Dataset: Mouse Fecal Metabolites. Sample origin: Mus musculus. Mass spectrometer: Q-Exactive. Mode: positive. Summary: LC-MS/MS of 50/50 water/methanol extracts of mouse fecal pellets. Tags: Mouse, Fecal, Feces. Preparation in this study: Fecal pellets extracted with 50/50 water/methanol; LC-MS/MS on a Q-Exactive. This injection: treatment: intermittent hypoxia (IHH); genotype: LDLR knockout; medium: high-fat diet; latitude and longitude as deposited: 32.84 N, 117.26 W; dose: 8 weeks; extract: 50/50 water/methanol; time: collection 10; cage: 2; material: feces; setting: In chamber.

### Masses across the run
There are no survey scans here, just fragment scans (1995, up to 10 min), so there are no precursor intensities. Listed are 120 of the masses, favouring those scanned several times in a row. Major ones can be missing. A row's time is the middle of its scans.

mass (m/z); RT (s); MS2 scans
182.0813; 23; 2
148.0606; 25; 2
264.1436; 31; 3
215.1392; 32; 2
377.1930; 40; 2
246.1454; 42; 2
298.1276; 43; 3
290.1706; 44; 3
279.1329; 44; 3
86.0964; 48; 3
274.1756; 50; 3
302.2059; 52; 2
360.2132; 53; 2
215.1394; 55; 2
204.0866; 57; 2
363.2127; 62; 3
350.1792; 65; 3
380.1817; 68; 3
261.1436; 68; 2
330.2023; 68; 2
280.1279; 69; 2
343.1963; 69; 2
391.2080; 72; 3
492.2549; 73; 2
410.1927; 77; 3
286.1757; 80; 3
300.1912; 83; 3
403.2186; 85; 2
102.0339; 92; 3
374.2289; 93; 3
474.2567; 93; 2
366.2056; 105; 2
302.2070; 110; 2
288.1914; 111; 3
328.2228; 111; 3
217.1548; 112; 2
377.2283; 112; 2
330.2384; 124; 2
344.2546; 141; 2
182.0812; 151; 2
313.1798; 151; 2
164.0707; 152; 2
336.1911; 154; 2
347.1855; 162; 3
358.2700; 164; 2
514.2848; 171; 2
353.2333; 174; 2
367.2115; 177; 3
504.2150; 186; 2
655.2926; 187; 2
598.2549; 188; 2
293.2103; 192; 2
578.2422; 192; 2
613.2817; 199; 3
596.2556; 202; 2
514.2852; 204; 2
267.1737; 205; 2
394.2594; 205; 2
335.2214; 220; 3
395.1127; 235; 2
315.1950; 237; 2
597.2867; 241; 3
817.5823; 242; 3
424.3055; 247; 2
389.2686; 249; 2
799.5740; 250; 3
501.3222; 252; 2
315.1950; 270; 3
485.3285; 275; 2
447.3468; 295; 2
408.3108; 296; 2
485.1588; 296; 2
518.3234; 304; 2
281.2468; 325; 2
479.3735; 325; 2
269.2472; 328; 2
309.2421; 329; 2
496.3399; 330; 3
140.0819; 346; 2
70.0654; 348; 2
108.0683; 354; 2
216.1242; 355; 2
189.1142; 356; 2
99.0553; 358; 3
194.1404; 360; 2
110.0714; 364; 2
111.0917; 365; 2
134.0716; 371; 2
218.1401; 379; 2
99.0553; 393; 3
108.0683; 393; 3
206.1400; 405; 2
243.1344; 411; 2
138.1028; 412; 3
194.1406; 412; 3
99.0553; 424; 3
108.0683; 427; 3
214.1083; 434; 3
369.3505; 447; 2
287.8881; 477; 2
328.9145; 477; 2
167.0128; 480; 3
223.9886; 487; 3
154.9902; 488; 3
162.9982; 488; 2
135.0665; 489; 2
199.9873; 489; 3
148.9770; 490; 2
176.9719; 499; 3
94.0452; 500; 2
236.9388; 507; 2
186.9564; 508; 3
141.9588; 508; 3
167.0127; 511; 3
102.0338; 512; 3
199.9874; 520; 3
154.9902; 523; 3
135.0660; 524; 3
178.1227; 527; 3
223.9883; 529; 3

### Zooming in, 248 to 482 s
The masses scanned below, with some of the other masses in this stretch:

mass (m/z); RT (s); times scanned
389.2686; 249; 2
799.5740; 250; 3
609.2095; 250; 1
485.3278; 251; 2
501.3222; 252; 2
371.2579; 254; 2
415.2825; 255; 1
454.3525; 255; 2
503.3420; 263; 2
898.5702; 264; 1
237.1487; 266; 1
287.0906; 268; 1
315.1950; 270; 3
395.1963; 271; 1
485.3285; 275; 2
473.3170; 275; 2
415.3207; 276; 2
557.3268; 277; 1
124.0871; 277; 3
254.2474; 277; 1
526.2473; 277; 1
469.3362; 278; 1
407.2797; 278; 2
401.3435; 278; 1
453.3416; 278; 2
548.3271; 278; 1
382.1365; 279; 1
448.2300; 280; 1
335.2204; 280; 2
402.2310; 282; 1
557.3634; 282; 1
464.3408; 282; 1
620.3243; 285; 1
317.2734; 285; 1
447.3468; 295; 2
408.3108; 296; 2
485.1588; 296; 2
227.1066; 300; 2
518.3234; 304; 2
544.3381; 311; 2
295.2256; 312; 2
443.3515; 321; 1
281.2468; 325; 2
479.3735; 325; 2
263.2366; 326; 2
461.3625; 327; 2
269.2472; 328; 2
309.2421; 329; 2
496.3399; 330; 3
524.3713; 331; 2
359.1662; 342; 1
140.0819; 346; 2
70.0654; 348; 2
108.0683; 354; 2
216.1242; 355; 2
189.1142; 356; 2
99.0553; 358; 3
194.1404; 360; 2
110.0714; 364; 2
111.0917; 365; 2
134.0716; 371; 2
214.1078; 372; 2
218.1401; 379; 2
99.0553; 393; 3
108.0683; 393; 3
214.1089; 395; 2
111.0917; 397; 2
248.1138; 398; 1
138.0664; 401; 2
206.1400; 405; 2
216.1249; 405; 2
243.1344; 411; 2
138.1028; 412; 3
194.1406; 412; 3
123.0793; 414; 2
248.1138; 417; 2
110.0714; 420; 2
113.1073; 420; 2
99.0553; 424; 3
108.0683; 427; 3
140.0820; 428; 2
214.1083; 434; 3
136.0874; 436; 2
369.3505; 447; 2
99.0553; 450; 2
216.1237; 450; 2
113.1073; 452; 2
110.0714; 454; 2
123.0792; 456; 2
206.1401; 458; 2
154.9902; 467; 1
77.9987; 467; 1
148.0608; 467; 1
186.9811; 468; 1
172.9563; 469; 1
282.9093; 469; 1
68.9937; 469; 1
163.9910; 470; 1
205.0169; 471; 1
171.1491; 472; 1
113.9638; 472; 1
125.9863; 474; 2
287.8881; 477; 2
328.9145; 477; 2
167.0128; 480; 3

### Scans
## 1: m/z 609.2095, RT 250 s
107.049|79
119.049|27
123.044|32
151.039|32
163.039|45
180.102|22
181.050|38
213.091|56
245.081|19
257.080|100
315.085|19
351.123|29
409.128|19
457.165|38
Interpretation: Likely formula C36H32O9 ([M+H]+, ion C36H33O9+).
Peak formulas, by exact mass:
  457.165 C28H25O6+ (C8H8O3 lost)
  409.128 C23H21O7+
  351.123 C21H19O5+
  315.085 C17H15O6+
  257.080 C15H13O4+
  245.081 C14H13O4+
  213.091 C14H13O2+
  181.050 C9H9O4+
  163.039 C9H7O3+
  151.039 C8H7O3+
  123.044 C7H7O2+
  119.049 C8H7O+
  107.049 C7H7O+

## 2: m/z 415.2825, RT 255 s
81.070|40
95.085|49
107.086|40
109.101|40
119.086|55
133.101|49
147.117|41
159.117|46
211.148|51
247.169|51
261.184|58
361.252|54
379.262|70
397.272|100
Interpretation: Level 3: related to the [M+H-H2O]+ ion of a known compound, CC(CCC(=O)O)C1CCC2C3C(=O)CC4CC(=O)CCC4(C)C3CCC12C, with +C2H4O (+44.0262 Da). That gives C26H39O4+. The formula is firmer than the structure.
Peak formulas, by exact mass:
  397.272 C26H37O3+ (H2O lost)
  379.262 C26H35O2+ (2 H2O lost)
  361.252 C26H33O+ (3 H2O lost)
  261.184 C17H25O2+ (C9H14O2 lost)
  211.148 C16H19+
  159.117 C12H15+
  147.117 C11H15+
  133.101 C10H13+
  119.086 C9H11+
  109.101 C8H13+
  107.086 C8H11+

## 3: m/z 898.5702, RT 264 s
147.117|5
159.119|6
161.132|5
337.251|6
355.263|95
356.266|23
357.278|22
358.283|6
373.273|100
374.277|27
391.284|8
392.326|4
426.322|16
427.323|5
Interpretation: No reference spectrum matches. No formula scored well. By mass alone: 161.132 C12H17+, 147.117 C11H15+.

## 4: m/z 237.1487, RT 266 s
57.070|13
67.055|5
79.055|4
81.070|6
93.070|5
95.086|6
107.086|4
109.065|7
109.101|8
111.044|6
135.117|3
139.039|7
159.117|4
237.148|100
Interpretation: The ion is C14H21O3+.
Peak formulas, by exact mass:
  237.148 C14H21O3+ (precursor)
  159.117 C12H15+ (C2H6O3 lost)
  139.039 C7H7O3+ (C7H14 lost)
  135.117 C10H15+ (C4H6O3 lost)
  111.044 C6H7O2+ (C8H14O lost)
  109.101 C8H13+ (C6H8O3 lost)
  109.065 C7H9O+ (C7H12O2 lost)
  107.086 C8H11+ (C6H10O3 lost)
  95.086 C7H11+ (C7H10O3 lost)
  93.070 C7H9+ (C7H12O3 lost)
  81.070 C6H9+ (C8H12O3 lost)
  79.055 C6H7+ (C8H14O3 lost)
  67.055 C5H7+ (C9H14O3 lost)
  57.070 C4H9+ (C10H12O3 lost)

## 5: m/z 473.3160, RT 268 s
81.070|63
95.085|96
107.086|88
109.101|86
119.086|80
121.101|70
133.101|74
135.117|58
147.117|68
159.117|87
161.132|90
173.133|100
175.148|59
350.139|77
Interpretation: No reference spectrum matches. Tentative formulas, best first: C31H41N2O2+ 0.16. By mass alone: 173.133 C13H17+, 161.132 C12H17+, 159.117 C12H15+, 147.117 C11H15+, 135.117 C10H15+, 133.101 C10H13+, 121.101 C9H13+, 119.086 C9H11+, 109.101 C8H13+, 107.086 C8H11+, 95.085 C7H11+, 81.070 C6H9+.

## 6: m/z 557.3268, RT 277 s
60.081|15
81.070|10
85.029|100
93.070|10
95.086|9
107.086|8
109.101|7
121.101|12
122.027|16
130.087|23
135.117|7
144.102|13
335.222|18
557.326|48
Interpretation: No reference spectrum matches. No formula scored well. By mass alone: 135.117 C10H15+, 121.101 C9H13+, 109.101 C8H13+, 107.086 C8H11+, 95.086 C7H11+, 93.070 C7H9+, 85.029 C4H5O2+, 81.070 C6H9+, 60.081 C3H10N+.

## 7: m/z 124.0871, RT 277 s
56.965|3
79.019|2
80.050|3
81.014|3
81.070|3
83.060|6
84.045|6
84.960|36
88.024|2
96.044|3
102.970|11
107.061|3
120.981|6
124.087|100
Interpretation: Tentative composition C6H10N3+.

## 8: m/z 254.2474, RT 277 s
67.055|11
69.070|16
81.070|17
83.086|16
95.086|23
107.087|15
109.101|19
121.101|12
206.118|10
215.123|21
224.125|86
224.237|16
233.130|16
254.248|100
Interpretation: Tentative composition C16H32NO+.
Peak formulas, by exact mass:
  254.248 C16H32NO+ (precursor)
  224.237 C15H30N+ (CH2O lost)
  121.101 C9H13+
  109.101 C8H13+ (C8H19NO lost)
  95.086 C7H11+ (C9H21NO lost)
  83.086 C6H11+ (C10H21NO lost)
  81.070 C6H9+ (C10H23NO lost)
  69.070 C5H9+ (C11H23NO lost)
  67.055 C5H7+ (C11H25NO lost)

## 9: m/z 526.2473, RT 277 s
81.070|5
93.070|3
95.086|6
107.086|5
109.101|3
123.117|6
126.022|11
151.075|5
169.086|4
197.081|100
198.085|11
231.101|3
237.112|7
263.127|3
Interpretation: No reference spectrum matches. No formula scored well. By mass alone: 123.117 C9H15+, 95.086 C7H11+, 81.070 C6H9+.

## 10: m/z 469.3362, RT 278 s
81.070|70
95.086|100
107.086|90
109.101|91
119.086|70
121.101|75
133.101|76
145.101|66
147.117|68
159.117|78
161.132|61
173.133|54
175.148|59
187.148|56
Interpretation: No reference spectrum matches. Tentative formulas, best first: C23H49O9+ 0.56; C27H49O4S+ 0.12. If right, neutral C23H48O9, [M+H]+. Assuming C23H49O9+: peaks explained: 187.148 C14H19+, 175.148 C13H19+, 173.133 C13H17+, 161.132 C12H17+, 159.117 C12H15+, 147.117 C11H15+, 145.101 C11H13+, 133.101 C10H13+, 121.101 C9H13+, 119.086 C9H11+, 109.101 C8H13+, 107.086 C8H11+, 95.086 C7H11+, 81.070 C6H9+.

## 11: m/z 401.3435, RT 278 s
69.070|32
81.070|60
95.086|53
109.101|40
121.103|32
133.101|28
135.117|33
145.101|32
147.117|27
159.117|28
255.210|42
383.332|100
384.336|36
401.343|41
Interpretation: [M+H-2H2O]+ of C27H48O4. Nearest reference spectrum 5beta-Cholestane-3alpha,7alpha,12alpha,26-tetrol, CC(CO)CCCC(C)C1CCC2C3C(O)CC4CC(O)CCC4(C)C3CC(O)C12C; the fit is partial, so an isomer is as likely.
Peak formulas, by exact mass:
  401.343 C27H45O2+ (precursor)
  383.332 C27H43O+ (H2O lost)
  255.210 C19H27+ (C8H18O2 lost)
  159.117 C12H15+
  147.117 C11H15+
  145.101 C11H13+
  135.117 C10H15+
  133.101 C10H13+
  109.101 C8H13+
  95.086 C7H11+

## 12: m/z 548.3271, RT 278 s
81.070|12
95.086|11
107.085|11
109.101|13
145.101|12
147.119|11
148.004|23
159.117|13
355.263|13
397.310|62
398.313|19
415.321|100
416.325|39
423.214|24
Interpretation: Tentative composition C27H50NO8S+.

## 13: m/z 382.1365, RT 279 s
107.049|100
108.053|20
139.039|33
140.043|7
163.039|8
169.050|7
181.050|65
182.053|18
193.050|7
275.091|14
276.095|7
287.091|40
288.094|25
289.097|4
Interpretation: Likely formula C22H20O6 ([M+H]+, ion C22H21O6+). The selected precursor is its M+1 isotope peak.

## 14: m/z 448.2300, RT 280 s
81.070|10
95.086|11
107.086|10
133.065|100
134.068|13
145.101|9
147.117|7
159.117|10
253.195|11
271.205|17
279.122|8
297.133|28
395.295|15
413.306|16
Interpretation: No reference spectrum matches. No formula scored well. By mass alone: 159.117 C12H15+, 147.117 C11H15+, 145.101 C11H13+, 107.086 C8H11+, 95.086 C7H11+, 81.070 C6H9+.

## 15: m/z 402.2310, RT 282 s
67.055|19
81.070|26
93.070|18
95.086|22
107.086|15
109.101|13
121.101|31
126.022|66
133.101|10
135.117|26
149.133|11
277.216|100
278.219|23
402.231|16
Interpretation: A weak lead: FA 18:3;O amide of taurine, C20H35NO5S, [M+H]+.
Peak formulas, by exact mass:
  402.231 C20H36NO5S+ (precursor)
  277.216 C18H29O2+ (C2H7NO3S lost)
  149.133 C11H17+
  135.117 C10H15+
  133.101 C10H13+
  126.022 C2H8NO3S+
  121.101 C9H13+
  109.101 C8H13+
  107.086 C8H11+
  95.086 C7H11+
  93.070 C7H9+
  81.070 C6H9+
  67.055 C5H7+

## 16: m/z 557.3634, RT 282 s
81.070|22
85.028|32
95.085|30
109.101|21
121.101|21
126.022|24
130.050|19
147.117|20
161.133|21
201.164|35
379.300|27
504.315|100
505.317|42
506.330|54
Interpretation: Likely formula C29H49NO6S ([M+NH4]+, ion C29H53N2O6S+). Class: Steroids and steroid derivatives.
Peak formulas, by exact mass:
  504.315 C29H46NO4S+ (2 H2O + NH3 lost)
  201.164 C15H21+
  161.133 C12H17+
  147.117 C11H15+
  130.050 C5H8NO3+
  126.022 C2H8NO3S+
  121.101 C9H13+
  109.101 C8H13+
  95.085 C7H11+
  85.028 C4H5O2+
  81.070 C6H9+

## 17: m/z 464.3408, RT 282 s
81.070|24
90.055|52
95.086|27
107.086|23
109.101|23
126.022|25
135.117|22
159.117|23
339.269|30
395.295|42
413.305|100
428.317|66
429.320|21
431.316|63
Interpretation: The ion is C27H46NO5+. Class: Steroids and steroid derivatives.
Peak formulas, by exact mass:
  428.317 C27H42NO3+ (2 H2O lost)
  339.269 C24H35O+
  159.117 C12H15+
  135.117 C10H15+
  109.101 C8H13+
  107.086 C8H11+
  95.086 C7H11+
  90.055 C3H8NO2+
  81.070 C6H9+

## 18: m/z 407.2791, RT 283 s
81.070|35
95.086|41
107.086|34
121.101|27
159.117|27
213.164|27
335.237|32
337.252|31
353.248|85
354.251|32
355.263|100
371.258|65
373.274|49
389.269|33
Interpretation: The ion is C24H39O5+. Class: Steroids and steroid derivatives.
Peak formulas, by exact mass:
  389.269 C24H37O4+ (H2O lost)
  371.258 C24H35O3+ (2 H2O lost)
  353.248 C24H33O2+ (3 H2O lost)
  335.237 C24H31O+
  213.164 C16H21+ (C8H18O5 lost)
  159.117 C12H15+
  121.101 C9H13+
  107.086 C8H11+
  95.086 C7H11+
  81.070 C6H9+

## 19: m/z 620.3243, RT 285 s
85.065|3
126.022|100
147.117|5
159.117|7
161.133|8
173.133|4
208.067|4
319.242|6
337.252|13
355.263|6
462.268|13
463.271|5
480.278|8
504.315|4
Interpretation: Likely formula C33H49NO8S ([M+H]+, ion C33H50NO8S+). Class: Steroids and steroid derivatives.
Peak formulas, by exact mass:
  504.315 C29H46NO4S+ (C4H4O4 lost)
  462.268 C26H40NO4S+ (C7H10O4 lost)
  355.263 C24H35O2+
  337.252 C24H33O+
  319.242 C24H31+
  161.133 C12H17+
  159.117 C12H15+
  147.117 C11H15+
  126.022 C2H8NO3S+

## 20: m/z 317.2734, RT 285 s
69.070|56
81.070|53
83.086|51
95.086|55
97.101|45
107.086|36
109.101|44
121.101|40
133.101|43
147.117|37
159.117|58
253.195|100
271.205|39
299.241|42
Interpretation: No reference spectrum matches. No formula scored well. By mass alone: 109.101 C8H13+, 107.086 C8H11+, 97.101 C7H13+, 95.086 C7H11+, 83.086 C6H11+, 81.070 C6H9+, 69.070 C5H9+.

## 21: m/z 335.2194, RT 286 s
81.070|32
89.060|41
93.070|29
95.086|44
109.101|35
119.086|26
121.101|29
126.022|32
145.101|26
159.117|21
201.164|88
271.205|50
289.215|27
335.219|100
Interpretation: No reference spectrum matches. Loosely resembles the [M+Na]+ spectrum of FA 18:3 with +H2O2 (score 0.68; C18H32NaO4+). Tentative formulas, best first: C20H31O4+ 0.79; C18H32NaO4+ 0.13. Assuming C20H31O4+: fragment formulas: 289.215 C19H29O2+, 271.205 C19H27O+, 201.164 C15H21+, 159.117 C12H15+, 145.101 C11H13+, 121.101 C9H13+, 119.086 C9H11+, 109.101 C8H13+, 95.086 C7H11+, 93.070 C7H9+, 81.070 C6H9+. Precursor loses CH2O2 to 289.215, CH2O2 + H2O to 271.205.

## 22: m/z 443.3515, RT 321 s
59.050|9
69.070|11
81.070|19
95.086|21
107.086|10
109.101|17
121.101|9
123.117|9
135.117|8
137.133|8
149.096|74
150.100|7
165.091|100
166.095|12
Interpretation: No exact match. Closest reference: 11-oxo-alpha-amyrin, CC1CCC2(C)CCC3(C)C(=CC(=O)C4C5(C)CCC(O)C(C)(C)C5CCC43C)C2C1C ([M+H]+ 441.3727), shifted by +1.9793 (+O -CH2). Formula C29H46O3, [M+H]+. The link is tentative.
Peak formulas, by exact mass:
  165.091 C10H13O2+
  149.096 C10H13O+
  137.133 C10H17+
  135.117 C10H15+
  123.117 C9H15+
  121.101 C9H13+
  109.101 C8H13+
  107.086 C8H11+
  95.086 C7H11+
  81.070 C6H9+
  69.070 C5H9+
  59.050 C3H7O+

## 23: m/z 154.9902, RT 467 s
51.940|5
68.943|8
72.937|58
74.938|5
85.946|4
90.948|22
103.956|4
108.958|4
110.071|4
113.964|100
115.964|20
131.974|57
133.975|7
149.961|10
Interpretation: Reads as inorganic or metal-containing ion.

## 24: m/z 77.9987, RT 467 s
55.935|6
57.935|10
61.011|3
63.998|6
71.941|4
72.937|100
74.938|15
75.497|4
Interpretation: Reads as inorganic or metal-containing ion.

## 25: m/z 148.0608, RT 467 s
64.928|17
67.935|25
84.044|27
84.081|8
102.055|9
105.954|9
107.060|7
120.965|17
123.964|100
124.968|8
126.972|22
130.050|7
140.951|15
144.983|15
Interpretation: The ion is C5H10NO4+. Much of the strong signal is not assigned to this ion.

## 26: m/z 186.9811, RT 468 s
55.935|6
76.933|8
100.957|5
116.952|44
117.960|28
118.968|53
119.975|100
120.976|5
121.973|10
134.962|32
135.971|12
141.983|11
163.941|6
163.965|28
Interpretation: Reads as inorganic or metal-containing ion.

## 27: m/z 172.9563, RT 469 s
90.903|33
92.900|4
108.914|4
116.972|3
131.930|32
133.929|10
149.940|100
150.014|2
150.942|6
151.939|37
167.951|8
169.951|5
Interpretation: Reads as inorganic or metal-containing ion.

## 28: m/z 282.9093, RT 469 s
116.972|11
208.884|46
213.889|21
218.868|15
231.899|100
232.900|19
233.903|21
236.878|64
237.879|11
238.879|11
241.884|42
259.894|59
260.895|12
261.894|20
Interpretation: Reads as inorganic or metal-containing ion.

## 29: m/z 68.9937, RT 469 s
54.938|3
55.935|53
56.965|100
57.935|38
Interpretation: Reads as inorganic or metal-containing ion.

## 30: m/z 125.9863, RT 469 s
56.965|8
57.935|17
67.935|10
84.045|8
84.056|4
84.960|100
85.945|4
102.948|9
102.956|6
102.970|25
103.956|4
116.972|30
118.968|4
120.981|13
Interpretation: Reads as inorganic or metal-containing ion.

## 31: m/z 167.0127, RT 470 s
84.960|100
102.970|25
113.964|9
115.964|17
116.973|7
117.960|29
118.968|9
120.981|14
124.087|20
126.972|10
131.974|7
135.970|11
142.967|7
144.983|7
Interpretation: Reads as inorganic or metal-containing ion.

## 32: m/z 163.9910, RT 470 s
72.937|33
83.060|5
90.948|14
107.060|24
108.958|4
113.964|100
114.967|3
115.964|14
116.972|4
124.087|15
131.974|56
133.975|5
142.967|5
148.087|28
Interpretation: Reads as inorganic or metal-containing ion.

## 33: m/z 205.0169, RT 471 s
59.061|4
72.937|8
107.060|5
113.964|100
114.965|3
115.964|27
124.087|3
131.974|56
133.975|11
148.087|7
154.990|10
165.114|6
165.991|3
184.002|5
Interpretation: Reads as inorganic or metal-containing ion.

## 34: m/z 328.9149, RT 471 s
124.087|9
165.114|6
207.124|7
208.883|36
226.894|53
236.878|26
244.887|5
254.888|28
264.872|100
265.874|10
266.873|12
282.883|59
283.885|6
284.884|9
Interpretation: Reads as inorganic or metal-containing ion.

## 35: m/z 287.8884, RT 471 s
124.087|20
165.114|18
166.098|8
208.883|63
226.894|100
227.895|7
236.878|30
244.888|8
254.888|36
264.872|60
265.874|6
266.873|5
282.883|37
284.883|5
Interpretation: Reads as inorganic or metal-containing ion.

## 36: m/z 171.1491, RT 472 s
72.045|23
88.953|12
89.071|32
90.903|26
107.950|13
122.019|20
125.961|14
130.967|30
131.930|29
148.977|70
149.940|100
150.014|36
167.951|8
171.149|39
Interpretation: The ion is C9H19N2O+. This scan alone may not settle the call. Much of the strong signal is not assigned to this ion.

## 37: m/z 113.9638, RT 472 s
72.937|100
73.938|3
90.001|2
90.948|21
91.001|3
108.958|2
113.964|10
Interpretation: Likely iron adduct ion: FeC2H4NO+.

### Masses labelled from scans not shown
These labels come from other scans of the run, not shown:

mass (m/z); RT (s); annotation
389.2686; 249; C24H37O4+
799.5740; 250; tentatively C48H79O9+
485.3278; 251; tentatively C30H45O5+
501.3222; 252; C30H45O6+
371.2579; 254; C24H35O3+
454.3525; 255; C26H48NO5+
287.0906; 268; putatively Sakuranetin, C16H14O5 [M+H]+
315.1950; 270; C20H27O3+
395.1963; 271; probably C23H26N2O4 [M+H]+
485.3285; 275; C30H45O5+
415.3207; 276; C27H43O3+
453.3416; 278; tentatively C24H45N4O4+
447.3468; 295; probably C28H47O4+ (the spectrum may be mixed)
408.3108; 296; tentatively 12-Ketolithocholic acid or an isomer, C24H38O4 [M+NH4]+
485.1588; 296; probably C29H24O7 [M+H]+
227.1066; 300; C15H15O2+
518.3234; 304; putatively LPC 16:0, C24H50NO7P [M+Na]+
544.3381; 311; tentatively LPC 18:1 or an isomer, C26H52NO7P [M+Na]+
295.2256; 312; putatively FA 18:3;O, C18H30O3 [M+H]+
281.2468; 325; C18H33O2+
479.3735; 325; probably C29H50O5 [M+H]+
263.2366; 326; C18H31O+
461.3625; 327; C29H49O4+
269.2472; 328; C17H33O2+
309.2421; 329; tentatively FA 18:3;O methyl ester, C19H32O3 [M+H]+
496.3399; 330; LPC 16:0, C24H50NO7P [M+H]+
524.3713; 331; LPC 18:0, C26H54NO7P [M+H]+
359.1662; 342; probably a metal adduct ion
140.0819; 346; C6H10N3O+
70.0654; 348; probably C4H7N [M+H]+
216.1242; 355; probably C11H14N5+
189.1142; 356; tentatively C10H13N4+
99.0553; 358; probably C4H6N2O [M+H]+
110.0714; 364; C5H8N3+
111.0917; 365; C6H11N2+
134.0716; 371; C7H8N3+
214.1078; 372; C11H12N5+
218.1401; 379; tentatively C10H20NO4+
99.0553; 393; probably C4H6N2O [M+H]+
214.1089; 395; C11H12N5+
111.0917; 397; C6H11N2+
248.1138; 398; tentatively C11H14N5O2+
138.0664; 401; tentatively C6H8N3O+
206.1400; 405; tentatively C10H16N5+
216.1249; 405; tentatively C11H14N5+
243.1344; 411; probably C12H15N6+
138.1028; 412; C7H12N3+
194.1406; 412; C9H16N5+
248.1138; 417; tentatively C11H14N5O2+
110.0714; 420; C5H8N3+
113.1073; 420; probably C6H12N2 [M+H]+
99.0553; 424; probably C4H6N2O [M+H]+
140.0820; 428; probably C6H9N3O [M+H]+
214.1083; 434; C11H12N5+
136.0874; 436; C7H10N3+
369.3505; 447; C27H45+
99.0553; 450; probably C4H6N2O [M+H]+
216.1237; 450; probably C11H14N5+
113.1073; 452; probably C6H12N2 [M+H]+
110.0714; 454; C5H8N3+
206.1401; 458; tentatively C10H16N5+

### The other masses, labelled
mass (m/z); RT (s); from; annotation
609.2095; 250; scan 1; probably C36H32O9 [M+H]+
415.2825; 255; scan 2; C26H39O4+
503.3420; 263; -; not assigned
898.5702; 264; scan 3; not assigned
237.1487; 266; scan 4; C14H21O3+
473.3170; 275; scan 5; not assigned
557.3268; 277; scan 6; not assigned
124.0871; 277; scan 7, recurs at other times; tentatively C6H10N3+ (perhaps background, or a peak's tail)
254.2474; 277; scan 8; tentatively C16H32NO+
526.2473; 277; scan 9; not assigned
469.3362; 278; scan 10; not assigned
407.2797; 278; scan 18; C24H39O5+
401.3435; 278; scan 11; tentatively 5beta-Cholestane-3alpha,7alpha,12alpha,26-tetrol or an isomer, C27H48O4 [M+H-2H2O]+
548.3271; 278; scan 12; tentatively C27H50NO8S+
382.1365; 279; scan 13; perhaps an isotope peak of C22H21O6+
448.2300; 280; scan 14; not assigned
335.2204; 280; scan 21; not assigned
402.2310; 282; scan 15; tentatively FA 18:3;O amide of taurine, C20H35NO5S [M+H]+
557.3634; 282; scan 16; probably C29H49NO6S [M+NH4]+
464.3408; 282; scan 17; C27H46NO5+
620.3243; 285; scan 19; probably C33H49NO8S [M+H]+
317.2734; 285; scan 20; not assigned
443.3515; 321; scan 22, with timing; probably [M+H-2H2O]+ of the molecule that gives 479.3735 (C29H50O5)
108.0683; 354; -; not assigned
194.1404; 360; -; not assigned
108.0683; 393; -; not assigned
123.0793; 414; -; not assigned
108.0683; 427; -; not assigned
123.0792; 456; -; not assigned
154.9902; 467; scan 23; probably an inorganic or metal-containing ion
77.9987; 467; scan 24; probably an inorganic or metal-containing ion
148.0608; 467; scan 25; probably C5H10NO4+ (the spectrum may be mixed)
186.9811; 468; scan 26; probably an inorganic or metal-containing ion
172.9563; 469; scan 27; probably an inorganic or metal-containing ion
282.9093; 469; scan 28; probably an inorganic or metal-containing ion
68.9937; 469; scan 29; probably an inorganic or metal-containing ion
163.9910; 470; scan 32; probably an inorganic or metal-containing ion
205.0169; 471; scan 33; probably an inorganic or metal-containing ion
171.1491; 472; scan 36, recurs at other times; probably C9H19N2O+ (the spectrum may be mixed) (perhaps background, or a peak's tail)
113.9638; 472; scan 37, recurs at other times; probably an iron adduct ion (perhaps background, or a peak's tail)
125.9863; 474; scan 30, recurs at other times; probably an inorganic or metal-containing ion (perhaps background, or a peak's tail)
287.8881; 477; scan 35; probably an inorganic or metal-containing ion
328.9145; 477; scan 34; probably an inorganic or metal-containing ion
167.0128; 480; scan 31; probably an inorganic or metal-containing ion

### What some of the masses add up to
- At 325 s, 2 masses probably come from one molecule, C29H50O5: 479.3735 [M+H]+ and 443.3515 [M+H-2H2O]+.